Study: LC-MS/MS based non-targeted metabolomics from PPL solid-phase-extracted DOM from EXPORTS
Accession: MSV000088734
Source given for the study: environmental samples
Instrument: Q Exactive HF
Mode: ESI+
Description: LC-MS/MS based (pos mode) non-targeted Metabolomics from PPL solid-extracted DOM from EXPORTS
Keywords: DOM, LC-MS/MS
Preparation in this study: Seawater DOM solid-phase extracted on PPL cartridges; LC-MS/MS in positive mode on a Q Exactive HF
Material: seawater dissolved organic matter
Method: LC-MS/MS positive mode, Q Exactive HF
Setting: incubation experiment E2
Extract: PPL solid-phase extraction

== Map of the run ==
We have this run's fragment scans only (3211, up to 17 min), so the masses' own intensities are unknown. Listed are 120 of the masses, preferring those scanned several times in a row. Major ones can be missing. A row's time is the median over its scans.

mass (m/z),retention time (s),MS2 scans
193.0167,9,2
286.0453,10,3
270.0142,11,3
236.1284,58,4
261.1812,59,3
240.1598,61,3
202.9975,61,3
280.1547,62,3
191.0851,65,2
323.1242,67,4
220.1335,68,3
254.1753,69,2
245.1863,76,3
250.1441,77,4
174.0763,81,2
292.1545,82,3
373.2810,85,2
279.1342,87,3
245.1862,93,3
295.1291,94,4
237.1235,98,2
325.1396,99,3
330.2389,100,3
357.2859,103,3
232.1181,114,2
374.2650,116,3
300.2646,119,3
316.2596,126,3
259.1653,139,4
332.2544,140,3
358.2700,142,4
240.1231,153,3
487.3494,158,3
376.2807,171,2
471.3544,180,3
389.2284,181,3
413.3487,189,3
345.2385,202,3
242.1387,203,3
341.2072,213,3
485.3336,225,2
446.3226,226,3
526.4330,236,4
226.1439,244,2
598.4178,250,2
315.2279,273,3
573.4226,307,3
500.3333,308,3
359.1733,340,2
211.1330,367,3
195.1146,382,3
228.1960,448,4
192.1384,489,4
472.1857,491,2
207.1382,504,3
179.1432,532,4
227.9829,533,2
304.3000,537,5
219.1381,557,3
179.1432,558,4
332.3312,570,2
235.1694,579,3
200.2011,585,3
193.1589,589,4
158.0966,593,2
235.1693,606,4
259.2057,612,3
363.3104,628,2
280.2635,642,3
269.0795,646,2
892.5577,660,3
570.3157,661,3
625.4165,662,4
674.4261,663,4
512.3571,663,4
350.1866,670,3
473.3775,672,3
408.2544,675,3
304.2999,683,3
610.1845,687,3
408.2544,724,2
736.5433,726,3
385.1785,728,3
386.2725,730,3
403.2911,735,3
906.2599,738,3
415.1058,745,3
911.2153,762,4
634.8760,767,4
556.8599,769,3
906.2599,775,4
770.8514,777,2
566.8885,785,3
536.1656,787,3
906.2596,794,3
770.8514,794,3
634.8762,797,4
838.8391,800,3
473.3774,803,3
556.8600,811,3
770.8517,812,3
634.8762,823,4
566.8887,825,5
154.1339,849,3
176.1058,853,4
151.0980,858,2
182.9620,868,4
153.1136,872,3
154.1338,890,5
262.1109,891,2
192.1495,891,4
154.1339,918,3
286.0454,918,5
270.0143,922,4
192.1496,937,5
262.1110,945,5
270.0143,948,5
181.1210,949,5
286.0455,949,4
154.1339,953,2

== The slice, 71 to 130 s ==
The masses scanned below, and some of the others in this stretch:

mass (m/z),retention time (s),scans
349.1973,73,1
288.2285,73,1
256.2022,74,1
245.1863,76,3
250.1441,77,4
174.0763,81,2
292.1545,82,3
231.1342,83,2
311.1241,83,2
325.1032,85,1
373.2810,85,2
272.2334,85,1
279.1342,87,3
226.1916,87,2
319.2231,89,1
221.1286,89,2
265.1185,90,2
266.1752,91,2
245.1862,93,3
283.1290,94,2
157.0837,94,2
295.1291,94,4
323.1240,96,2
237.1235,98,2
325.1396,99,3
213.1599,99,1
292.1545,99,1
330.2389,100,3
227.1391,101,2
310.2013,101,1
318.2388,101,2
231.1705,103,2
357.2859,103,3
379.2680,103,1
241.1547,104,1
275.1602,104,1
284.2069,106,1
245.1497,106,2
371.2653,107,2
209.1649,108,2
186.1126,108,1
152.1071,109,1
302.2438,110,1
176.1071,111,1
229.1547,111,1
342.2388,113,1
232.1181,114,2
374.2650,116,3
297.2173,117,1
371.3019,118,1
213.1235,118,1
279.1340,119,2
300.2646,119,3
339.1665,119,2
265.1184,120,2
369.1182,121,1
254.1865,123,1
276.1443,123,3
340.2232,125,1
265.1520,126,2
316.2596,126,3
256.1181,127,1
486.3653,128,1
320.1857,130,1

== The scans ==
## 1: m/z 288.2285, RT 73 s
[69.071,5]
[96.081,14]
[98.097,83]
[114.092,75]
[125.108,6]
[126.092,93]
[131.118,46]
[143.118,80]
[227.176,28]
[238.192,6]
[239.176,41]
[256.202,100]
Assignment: C14H30N3O3+ fits the precursor's mass; [M+H]+ of C14H29N3O3. Structure not assigned.
Peaks: 69.071 = C5H9+; 96.081 = C6H10N+ (loss of C8H20N2O3); 98.097 = C6H12N+ (loss of C8H18N2O3); 114.092 = C6H12NO+ (loss of C8H18N2O2); 125.108 = C7H13N2+ (loss of C7H17NO3); 126.092 = C7H12NO+ (loss of C7H18N2O2); 131.118 = C6H15N2O+ (loss of C8H15NO2); 143.118 = C7H15N2O+ (loss of C7H15NO2); 227.176 = C12H23N2O2+ (loss of C2H7NO); 238.192 = C13H24N3O+; 239.176 = C13H23N2O2+; 256.202 = C13H26N3O2+ (loss of CH4O)

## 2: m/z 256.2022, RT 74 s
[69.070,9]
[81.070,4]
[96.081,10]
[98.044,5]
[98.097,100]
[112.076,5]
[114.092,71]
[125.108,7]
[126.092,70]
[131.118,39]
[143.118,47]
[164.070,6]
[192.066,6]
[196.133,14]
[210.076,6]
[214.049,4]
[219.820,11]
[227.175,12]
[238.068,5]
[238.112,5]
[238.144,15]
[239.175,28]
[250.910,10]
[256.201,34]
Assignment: The ion is C13H26N3O2+. (p = 0.94).
Peaks: 69.070 = C5H9+ (loss of C8H17N3O2); 81.070 = C6H9+ (loss of C7H17N3O2); 96.081 = C6H10N+ (loss of C7H16N2O2); 98.097 = C6H12N+ (loss of C7H14N2O2); 112.076 = C6H10NO+ (loss of C7H16N2O); 114.092 = C6H12NO+ (loss of C7H14N2O); 125.108 = C7H13N2+ (loss of C6H13NO2); 126.092 = C7H12NO+ (loss of C6H14N2O); 131.118 = C6H15N2O+ (loss of C7H11NO); 143.118 = C7H15N2O+ (loss of C6H11NO); 196.133 = C11H18NO2+ (loss of C2H8N2); 256.201 = C13H26N3O2+ precursor

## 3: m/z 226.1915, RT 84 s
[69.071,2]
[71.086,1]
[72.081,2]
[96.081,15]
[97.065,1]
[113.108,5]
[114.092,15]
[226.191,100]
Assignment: Likely formula C12H23N3O ([M+H]+, ion C12H24N3O+). (p = 0.76).
Peaks: 69.071 = C5H9+ (loss of C7H15N3O); 71.086 = C5H11+ (loss of C7H13N3O); 72.081 = C4H10N+ (loss of C8H14N2O); 96.081 = C6H10N+ (loss of C6H14N2O); 97.065 = C6H9O+ (loss of C6H15N3); 113.108 = C6H13N2+ (loss of C6H11NO); 114.092 = C6H12NO+ (loss of C6H12N2); 226.191 = C12H24N3O+ precursor

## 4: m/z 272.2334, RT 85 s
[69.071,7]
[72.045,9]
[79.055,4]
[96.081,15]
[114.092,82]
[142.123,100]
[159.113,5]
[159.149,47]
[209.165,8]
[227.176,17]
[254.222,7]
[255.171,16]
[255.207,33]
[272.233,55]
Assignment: Likely formula C14H29N3O2 ([M+H]+, ion C14H30N3O2+). (p = 0.95).
Peaks: 69.071 = C5H9+; 72.045 = C3H6NO+; 79.055 = C6H7+; 96.081 = C6H10N+ (loss of C8H20N2O2); 114.092 = C6H12NO+ (loss of C8H18N2O); 142.123 = C8H16NO+ (loss of C6H14N2O); 159.113 = C7H15N2O2+ (loss of C7H15N); 159.149 = C8H19N2O+ (loss of C6H11NO); 209.165 = C12H21N2O+; 227.176 = C12H23N2O2+ (loss of C2H7N); 255.207 = C14H27N2O2+ (loss of NH3); 272.233 = C14H30N3O2+ precursor
Ranked candidates for C14H29N3O2 [M+H]+: CN(C)C(=O)CCCCCNC(=O)CCCCCN (in silico), p=10%; 6-amino-N-[6-(ethylamino)-6-oxohexyl]hexanamide, CCNC(=O)CCCCCNC(=O)CCCCCN, p=9%; something else, p=81%

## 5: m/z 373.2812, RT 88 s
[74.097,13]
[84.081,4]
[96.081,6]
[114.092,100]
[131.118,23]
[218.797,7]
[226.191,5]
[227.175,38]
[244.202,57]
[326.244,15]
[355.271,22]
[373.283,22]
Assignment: Likely formula C18H36N4O4 ([M+H]+, ion C18H37N4O4+). (p = 0.87).
Peaks: 74.097 = C4H12N+; 84.081 = C5H10N+; 96.081 = C6H10N+; 114.092 = C6H12NO+; 131.118 = C6H15N2O+; 227.175 = C12H23N2O2+ (loss of C6H14N2O2); 244.202 = C12H26N3O2+ (loss of C6H11NO2); 326.244 = C17H32N3O3+ (loss of CH5NO); 355.271 = C18H35N4O3+ (loss of H2O); 373.283 = C18H37N4O4+ precursor

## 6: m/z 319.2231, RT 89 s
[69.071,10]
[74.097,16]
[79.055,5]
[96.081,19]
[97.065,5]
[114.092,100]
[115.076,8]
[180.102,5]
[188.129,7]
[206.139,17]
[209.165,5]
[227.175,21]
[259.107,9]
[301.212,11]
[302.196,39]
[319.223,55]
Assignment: Likely formula C15H30N2O5 ([M+H]+, ion C15H31N2O5+). (p = 0.99). Likely class: Fatty Acyls.
Peaks: 69.071 = C5H9+; 74.097 = C4H12N+; 79.055 = C6H7+; 96.081 = C6H10N+; 97.065 = C6H9O+; 114.092 = C6H12NO+; 115.076 = C6H11O2+; 188.129 = C9H18NO3+ (loss of C6H13NO2); 206.139 = C9H20NO4+ (loss of C6H11NO); 209.165 = C12H21N2O+; 227.175 = C12H23N2O2+ (loss of C3H8O3); 302.196 = C15H28NO5+ (loss of NH3); 319.223 = C15H31N2O5+ precursor
Ranked candidates for C15H30N2O5 [M+H]+: NCCCCCC(=O)NCCCCCC(=O)OCC(O)CO (in silico), p=21%; something else, p=79%

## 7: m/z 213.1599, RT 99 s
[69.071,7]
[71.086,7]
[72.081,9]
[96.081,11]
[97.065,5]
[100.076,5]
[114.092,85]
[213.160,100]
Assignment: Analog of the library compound (CC(=O)CC(C)=NCCN=C(C)CC(C)=O); mass difference -12.0000, -C. So [M+H]+ of C11H20N2O2. The link is tentative.
Peaks: 69.071 = C5H9+ (loss of C6H12N2O2); 72.081 = C4H10N+ (loss of C7H11NO2); 96.081 = C6H10N+ (loss of C5H11NO2); 100.076 = C5H10NO+ (loss of C6H11NO); 114.092 = C6H12NO+ (loss of C5H9NO); 213.160 = C11H21N2O2+ precursor

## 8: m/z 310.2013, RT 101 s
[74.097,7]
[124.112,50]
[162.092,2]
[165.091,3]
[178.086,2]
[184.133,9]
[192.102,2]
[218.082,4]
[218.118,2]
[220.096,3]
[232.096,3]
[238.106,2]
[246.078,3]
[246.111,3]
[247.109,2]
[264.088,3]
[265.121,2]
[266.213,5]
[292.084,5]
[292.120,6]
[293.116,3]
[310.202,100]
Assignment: The ion is C17H28NO4+. (p = 0.98).
Peaks: 74.097 = C4H12N+; 124.112 = C8H14N+ (loss of C9H14O4); 162.092 = C10H12NO+ (loss of C7H16O3); 165.091 = C10H13O2+ (loss of C7H15NO2); 178.086 = C10H12NO2+ (loss of C7H16O2); 192.102 = C11H14NO2+ (loss of C6H14O2); 266.213 = C16H28NO2+ (loss of CO2); 310.202 = C17H28NO4+ precursor

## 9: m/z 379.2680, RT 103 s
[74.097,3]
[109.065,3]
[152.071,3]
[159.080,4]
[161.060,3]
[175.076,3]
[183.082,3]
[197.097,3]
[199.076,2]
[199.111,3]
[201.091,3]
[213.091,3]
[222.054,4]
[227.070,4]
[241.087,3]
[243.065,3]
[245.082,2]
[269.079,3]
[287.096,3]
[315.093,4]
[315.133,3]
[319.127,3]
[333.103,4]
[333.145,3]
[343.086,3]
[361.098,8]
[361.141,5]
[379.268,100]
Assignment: The ion is C18H36N4NaO3+. Another ion of the same compound would help confirm this.

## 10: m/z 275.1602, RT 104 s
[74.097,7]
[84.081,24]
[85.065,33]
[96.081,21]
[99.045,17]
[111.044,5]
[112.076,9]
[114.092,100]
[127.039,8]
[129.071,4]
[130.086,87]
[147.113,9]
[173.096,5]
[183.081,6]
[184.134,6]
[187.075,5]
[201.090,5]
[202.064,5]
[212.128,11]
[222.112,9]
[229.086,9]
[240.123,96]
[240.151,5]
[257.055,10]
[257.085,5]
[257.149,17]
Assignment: The ion is C12H23N2O5+. (p = 1.00). Likely class: Carboxylic acids and derivatives.
Peaks: 74.097 = C4H12N+; 84.081 = C5H10N+ (loss of C7H13NO5); 85.065 = C5H9O+ (loss of C7H14N2O4); 96.081 = C6H10N+ (loss of C6H13NO5); 99.045 = C5H7O2+ (loss of C7H16N2O3); 111.044 = C6H7O2+ (loss of C6H16N2O3); 112.076 = C6H10NO+ (loss of C6H13NO4); 114.092 = C6H12NO+ (loss of C6H11NO4); 127.039 = C6H7O3+ (loss of C6H16N2O2); 129.071 = C10H9+; 130.086 = C6H12NO2+ (loss of C6H11NO3); 147.113 = C6H15N2O2+ (loss of C6H8O3); 184.134 = C10H18NO2+ (loss of C2H5NO3); 212.128 = C11H18NO3+ (loss of CH5NO2); 222.112 = C12H16NO3+ (loss of 2 H2O + NH3); 240.123 = C12H18NO4+ (loss of H2O + NH3)

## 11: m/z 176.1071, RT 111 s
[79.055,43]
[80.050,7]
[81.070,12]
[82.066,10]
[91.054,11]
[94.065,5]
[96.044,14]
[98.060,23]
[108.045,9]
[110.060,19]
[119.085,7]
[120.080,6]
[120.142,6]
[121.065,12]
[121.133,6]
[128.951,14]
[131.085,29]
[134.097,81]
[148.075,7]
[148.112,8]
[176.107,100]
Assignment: The ion is C11H14NO+. (p = 1.00).
Peaks: 79.055 = C6H7+ (loss of C5H7NO); 80.050 = C5H6N+ (loss of C6H8O); 81.070 = C6H9+ (loss of C5H5NO); 82.066 = C5H8N+ (loss of C6H6O); 91.054 = C7H7+ (loss of C4H7NO); 94.065 = C6H8N+ (loss of C5H6O); 96.044 = C5H6NO+ (loss of C6H8); 98.060 = C5H8NO+ (loss of C6H6); 108.045 = C6H6NO+ (loss of C5H8); 110.060 = C6H8NO+ (loss of C5H6); 120.080 = C8H10N+ (loss of C3H4O); 121.065 = C8H9O+ (loss of C3H5N); 131.085 = C10H11+ (loss of CH3NO); 134.097 = C9H12N+ (loss of C2H2O); 148.112 = C10H14N+ (loss of CO); 176.107 = C11H14NO+ precursor

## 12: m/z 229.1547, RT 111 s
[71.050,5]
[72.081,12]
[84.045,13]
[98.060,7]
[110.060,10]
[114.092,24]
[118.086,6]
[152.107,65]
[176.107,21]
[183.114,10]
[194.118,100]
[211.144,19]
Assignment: Ion formula probably C11H21N2O3+. (p = 0.90).
Peaks: 71.050 = C4H7O+ (loss of C7H14N2O2); 72.081 = C4H10N+ (loss of C7H11NO3); 84.045 = C4H6NO+ (loss of C7H15NO2); 98.060 = C5H8NO+ (loss of C6H13NO2); 110.060 = C6H8NO+ (loss of C5H13NO2); 114.092 = C6H12NO+ (loss of C5H9NO2); 118.086 = C5H12NO2+ (loss of C6H9NO); 152.107 = C9H14NO+ (loss of C2H7NO2); 176.107 = C11H14NO+ (loss of 2 H2O + NH3); 183.114 = C9H15N2O2+ (loss of C2H6O); 194.118 = C11H16NO2+ (loss of H2O + NH3)

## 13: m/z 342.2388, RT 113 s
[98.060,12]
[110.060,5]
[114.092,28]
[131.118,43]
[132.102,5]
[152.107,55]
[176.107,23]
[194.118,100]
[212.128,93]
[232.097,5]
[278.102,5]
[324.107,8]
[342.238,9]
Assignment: Likely formula C17H31N3O4 ([M+H]+, ion C17H32N3O4+). (p = 0.73).
Peaks: 98.060 = C5H8NO+; 110.060 = C6H8NO+; 114.092 = C6H12NO+; 131.118 = C6H15N2O+; 132.102 = C6H14NO2+; 152.107 = C9H14NO+ (loss of C8H18N2O3); 176.107 = C11H14NO+; 194.118 = C11H16NO2+ (loss of C6H16N2O2); 212.128 = C11H18NO3+ (loss of C6H14N2O); 342.238 = C17H32N3O4+ precursor

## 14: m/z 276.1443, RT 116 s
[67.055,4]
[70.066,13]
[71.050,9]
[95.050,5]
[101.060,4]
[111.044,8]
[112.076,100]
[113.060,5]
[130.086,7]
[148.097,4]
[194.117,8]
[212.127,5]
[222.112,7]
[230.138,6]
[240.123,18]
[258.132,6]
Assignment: Likely formula C12H21NO6 ([M+H]+, ion C12H22NO6+). (p = 0.90).
Peaks: 67.055 = C5H7+; 70.066 = C4H8N+; 71.050 = C4H7O+; 95.050 = C6H7O+ (loss of C6H15NO5); 101.060 = C5H9O2+ (loss of C7H13NO4); 111.044 = C6H7O2+ (loss of C6H15NO4); 112.076 = C6H10NO+ (loss of C6H12O5); 113.060 = C6H9O2+ (loss of C6H13NO4); 130.086 = C6H12NO2+ (loss of C6H10O4); 148.097 = C6H14NO3+ (loss of C6H8O3); 194.117 = C11H16NO2+; 222.112 = C12H16NO3+ (loss of 3 H2O)

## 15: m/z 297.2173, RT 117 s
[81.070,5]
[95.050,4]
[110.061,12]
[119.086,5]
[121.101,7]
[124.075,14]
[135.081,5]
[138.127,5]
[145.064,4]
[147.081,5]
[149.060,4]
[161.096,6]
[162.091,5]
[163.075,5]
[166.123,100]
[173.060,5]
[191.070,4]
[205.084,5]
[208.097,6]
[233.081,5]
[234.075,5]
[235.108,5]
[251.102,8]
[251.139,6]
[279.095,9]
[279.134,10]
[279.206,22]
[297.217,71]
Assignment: Ranked ion formulas (unconfirmed): C16H29N2O3+, score 0.91. Top candidate: [M+H]+ of C16H28N2O3. Assuming C16H29N2O3+: assigned product ions: 166.123 C10H16NO+, 162.091 C10H12NO+, 161.096 C11H13O+, 149.060 C9H9O2+, 147.081 C10H11O+, 145.064 C10H9O+, 138.127 C9H16N+, 135.081 C9H11O+, 124.075 C7H10NO+, 121.101 C9H13+, 119.086 C9H11+, 110.061 C6H8NO+, 95.050 C6H7O+, 81.070 C6H9+.

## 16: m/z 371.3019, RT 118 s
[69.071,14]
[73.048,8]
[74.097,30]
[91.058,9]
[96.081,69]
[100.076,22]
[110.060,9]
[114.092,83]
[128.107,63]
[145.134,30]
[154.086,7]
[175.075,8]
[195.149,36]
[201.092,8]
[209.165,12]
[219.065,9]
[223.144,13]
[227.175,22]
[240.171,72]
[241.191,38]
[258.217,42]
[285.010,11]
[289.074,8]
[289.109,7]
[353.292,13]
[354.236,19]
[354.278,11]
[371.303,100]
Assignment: Likely formula C19H38N4O3 ([M+H]+, ion C19H39N4O3+). (p = 0.95).
Peaks: 69.071 = C5H9+; 74.097 = C4H12N+; 96.081 = C6H10N+; 100.076 = C5H10NO+; 110.060 = C6H8NO+; 114.092 = C6H12NO+; 128.107 = C7H14NO+; 145.134 = C7H17N2O+; 154.086 = C8H12NO2+; 175.075 = C11H11O2+; 195.149 = C11H19N2O+ (loss of C8H20N2O2); 201.092 = C13H13O2+; 209.165 = C12H21N2O+ (loss of C7H18N2O2); 227.175 = C12H23N2O2+ (loss of C7H16N2O); 240.171 = C12H22N3O2+ (loss of C7H17NO); 353.292 = C19H37N4O2+ (loss of H2O); 371.303 = C19H39N4O3+ precursor

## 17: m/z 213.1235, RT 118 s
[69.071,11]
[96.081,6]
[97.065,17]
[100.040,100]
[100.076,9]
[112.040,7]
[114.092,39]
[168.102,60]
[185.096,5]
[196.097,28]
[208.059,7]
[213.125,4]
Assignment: Likely formula C10H16N2O3 ([M+H]+, ion C10H17N2O3+). (p = 0.73).
Peaks: 69.071 = C5H9+ (loss of C5H8N2O3); 96.081 = C6H10N+ (loss of C4H7NO3); 97.065 = C6H9O+ (loss of C4H8N2O2); 100.040 = C4H6NO2+ (loss of C6H11NO); 100.076 = C5H10NO+ (loss of C5H7NO2); 112.040 = C5H6NO2+ (loss of C5H11NO); 114.092 = C6H12NO+ (loss of C4H5NO2); 168.102 = C9H14NO2+ (loss of CH3NO); 196.097 = C10H14NO3+ (loss of NH3); 213.125 = C10H17N2O3+ precursor

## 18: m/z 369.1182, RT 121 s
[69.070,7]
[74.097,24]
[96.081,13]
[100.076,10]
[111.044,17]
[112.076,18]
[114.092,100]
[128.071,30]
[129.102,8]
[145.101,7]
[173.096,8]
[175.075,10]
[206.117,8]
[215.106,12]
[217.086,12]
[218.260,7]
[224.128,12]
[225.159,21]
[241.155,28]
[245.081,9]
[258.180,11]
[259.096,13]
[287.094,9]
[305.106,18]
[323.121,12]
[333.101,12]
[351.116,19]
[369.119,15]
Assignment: Ion formula probably C17H21O9+. This spectrum alone may not be enough to confirm it. Some main peaks are unassigned, so the spectrum may be mixed.

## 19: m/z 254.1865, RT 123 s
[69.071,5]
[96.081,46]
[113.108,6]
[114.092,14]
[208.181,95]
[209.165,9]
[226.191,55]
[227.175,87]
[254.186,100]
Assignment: The ion is C13H24N3O2+. (p = 0.95).
Peaks: 69.071 = C5H9+ (loss of C8H15N3O2); 96.081 = C6H10N+ (loss of C7H14N2O2); 113.108 = C6H13N2+ (loss of C7H11NO2); 114.092 = C6H12NO+ (loss of C7H12N2O); 208.181 = C12H22N3+ (loss of CH2O2); 209.165 = C12H21N2O+ (loss of CH3NO); 226.191 = C12H24N3O+ (loss of CO); 227.175 = C12H23N2O2+ (loss of HCN); 254.186 = C13H24N3O2+ precursor

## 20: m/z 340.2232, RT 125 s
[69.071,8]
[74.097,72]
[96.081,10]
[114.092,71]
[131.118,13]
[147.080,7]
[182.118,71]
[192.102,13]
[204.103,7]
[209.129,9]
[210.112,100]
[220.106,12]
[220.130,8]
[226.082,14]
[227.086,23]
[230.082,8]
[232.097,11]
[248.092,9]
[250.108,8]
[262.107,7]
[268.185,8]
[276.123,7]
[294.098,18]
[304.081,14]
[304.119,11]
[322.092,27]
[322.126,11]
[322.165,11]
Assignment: Likely formula C17H29N3O4 ([M+H]+, ion C17H30N3O4+). (p = 0.81).
Peaks: 69.071 = C5H9+; 74.097 = C4H12N+; 96.081 = C6H10N+; 114.092 = C6H12NO+; 131.118 = C6H15N2O+; 182.118 = C10H16NO2+ (loss of C7H14N2O2); 192.102 = C11H14NO2+ (loss of C6H16N2O2); 209.129 = C11H17N2O2+ (loss of C6H13NO2); 210.112 = C11H16NO3+ (loss of C6H14N2O); 220.130 = C8H18N3O4+ (loss of C9H12); 226.082 = C9H12N3O4+ (loss of C8H18)

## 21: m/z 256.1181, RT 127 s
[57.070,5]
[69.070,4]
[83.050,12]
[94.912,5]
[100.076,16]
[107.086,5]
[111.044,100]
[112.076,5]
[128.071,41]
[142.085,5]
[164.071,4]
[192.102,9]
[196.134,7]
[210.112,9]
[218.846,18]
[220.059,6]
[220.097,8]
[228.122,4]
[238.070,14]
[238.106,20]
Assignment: The ion is C12H18NO5+. (p = 1.00).
Peaks: 57.070 = C4H9+ (loss of C8H9NO5); 69.070 = C5H9+ (loss of C7H9NO5); 83.050 = C5H7O+ (loss of C7H11NO4); 100.076 = C5H10NO+ (loss of C7H8O4); 107.086 = C8H11+ (loss of C4H7NO5); 111.044 = C6H7O2+ (loss of C6H11NO3); 112.076 = C6H10NO+ (loss of C6H8O4); 128.071 = C6H10NO2+ (loss of C6H8O3); 164.071 = C9H10NO2+ (loss of C3H8O3); 192.102 = C11H14NO2+ (loss of CH2O2 + H2O); 210.112 = C11H16NO3+ (loss of CH2O2); 220.097 = C12H14NO3+ (loss of 2 H2O)

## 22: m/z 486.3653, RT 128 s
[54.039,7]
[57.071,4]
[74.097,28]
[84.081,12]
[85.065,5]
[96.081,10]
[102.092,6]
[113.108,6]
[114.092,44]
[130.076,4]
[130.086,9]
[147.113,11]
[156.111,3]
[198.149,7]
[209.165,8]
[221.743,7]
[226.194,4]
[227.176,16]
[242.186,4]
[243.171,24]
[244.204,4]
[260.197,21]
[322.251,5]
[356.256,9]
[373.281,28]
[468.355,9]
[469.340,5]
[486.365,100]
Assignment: Likely formula C24H47N5O5 ([M+H]+, ion C24H48N5O5+). (p = 0.99).
Peaks: 57.071 = C4H9+; 74.097 = C4H12N+; 84.081 = C5H10N+; 85.065 = C5H9O+; 96.081 = C6H10N+; 102.092 = C5H12NO+; 113.108 = C6H13N2+; 114.092 = C6H12NO+; 130.086 = C6H12NO2+; 147.113 = C6H15N2O2+; 198.149 = C11H20NO2+; 209.165 = C10H19N5+•; 227.176 = C12H23N2O2+; 242.186 = C12H24N3O2+; 243.171 = C12H23N2O3+; 244.204 = C12H26N3O2+; 260.197 = C12H26N3O3+; 322.251 = C18H32N3O2+ (loss of C6H16N2O3); 356.256 = C18H34N3O4+ (loss of C6H14N2O); 373.281 = C18H37N4O4+ (loss of C6H11NO); 468.355 = C24H46N5O4+ (loss of H2O); 469.340 = C24H45N4O5+ (loss of NH3); 486.365 = C24H48N5O5+ precursor

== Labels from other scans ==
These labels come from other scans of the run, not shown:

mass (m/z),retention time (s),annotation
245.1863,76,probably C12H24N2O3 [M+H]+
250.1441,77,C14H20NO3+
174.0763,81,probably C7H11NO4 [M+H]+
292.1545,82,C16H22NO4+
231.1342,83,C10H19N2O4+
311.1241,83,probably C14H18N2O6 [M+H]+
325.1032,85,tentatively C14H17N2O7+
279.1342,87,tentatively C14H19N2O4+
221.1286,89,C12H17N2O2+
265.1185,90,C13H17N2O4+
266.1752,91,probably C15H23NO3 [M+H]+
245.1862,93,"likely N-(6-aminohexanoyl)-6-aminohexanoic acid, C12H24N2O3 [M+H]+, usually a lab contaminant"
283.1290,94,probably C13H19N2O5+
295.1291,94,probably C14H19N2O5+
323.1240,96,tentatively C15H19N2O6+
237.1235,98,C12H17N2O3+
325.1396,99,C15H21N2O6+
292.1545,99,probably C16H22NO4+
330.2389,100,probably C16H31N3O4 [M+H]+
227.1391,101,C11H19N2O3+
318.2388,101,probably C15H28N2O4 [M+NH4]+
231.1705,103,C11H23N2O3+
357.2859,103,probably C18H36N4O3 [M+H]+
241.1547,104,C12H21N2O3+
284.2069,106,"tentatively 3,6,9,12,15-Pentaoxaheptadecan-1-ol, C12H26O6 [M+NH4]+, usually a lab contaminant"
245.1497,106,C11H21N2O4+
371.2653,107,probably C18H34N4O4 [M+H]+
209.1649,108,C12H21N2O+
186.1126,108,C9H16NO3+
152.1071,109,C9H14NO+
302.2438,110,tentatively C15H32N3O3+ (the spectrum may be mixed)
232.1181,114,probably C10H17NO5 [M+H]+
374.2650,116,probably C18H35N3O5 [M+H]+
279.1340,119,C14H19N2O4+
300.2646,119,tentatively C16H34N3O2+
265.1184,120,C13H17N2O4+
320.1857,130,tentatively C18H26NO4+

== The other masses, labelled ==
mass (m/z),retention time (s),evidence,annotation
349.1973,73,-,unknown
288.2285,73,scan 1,probably C14H29N3O3 [M+H]+
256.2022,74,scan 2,C13H26N3O2+
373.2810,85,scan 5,probably C18H36N4O4 [M+H]+
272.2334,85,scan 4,probably C14H29N3O2 [M+H]+
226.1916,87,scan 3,probably C12H23N3O [M+H]+
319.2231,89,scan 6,probably C15H30N2O5 [M+H]+
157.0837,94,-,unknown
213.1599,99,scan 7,probably C11H20N2O2 [M+H]+
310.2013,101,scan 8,C17H28NO4+
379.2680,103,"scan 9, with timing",probably [M+Na]+ of the molecule that gives 357.2859 (C18H36N4O3)
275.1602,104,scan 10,C12H23N2O5+
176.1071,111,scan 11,C11H14NO+
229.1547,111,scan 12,tentatively C11H21N2O3+
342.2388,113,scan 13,probably C17H31N3O4 [M+H]+
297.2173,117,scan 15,unknown
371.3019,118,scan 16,probably C19H38N4O3 [M+H]+
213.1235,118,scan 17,probably C10H16N2O3 [M+H]+
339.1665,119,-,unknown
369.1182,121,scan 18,tentatively C17H21O9+ (the spectrum may be mixed)
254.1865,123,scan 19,C13H24N3O2+
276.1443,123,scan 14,probably C12H21NO6 [M+H]+
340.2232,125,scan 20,probably C17H29N3O4 [M+H]+
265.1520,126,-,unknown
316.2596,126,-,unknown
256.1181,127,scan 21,C12H18NO5+
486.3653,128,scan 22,probably C24H47N5O5 [M+H]+

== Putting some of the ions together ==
- At 103 s, 2 masses probably come from one molecule, C18H36N4O3: 357.2859 [M+H]+ and 379.2680 [M+Na]+.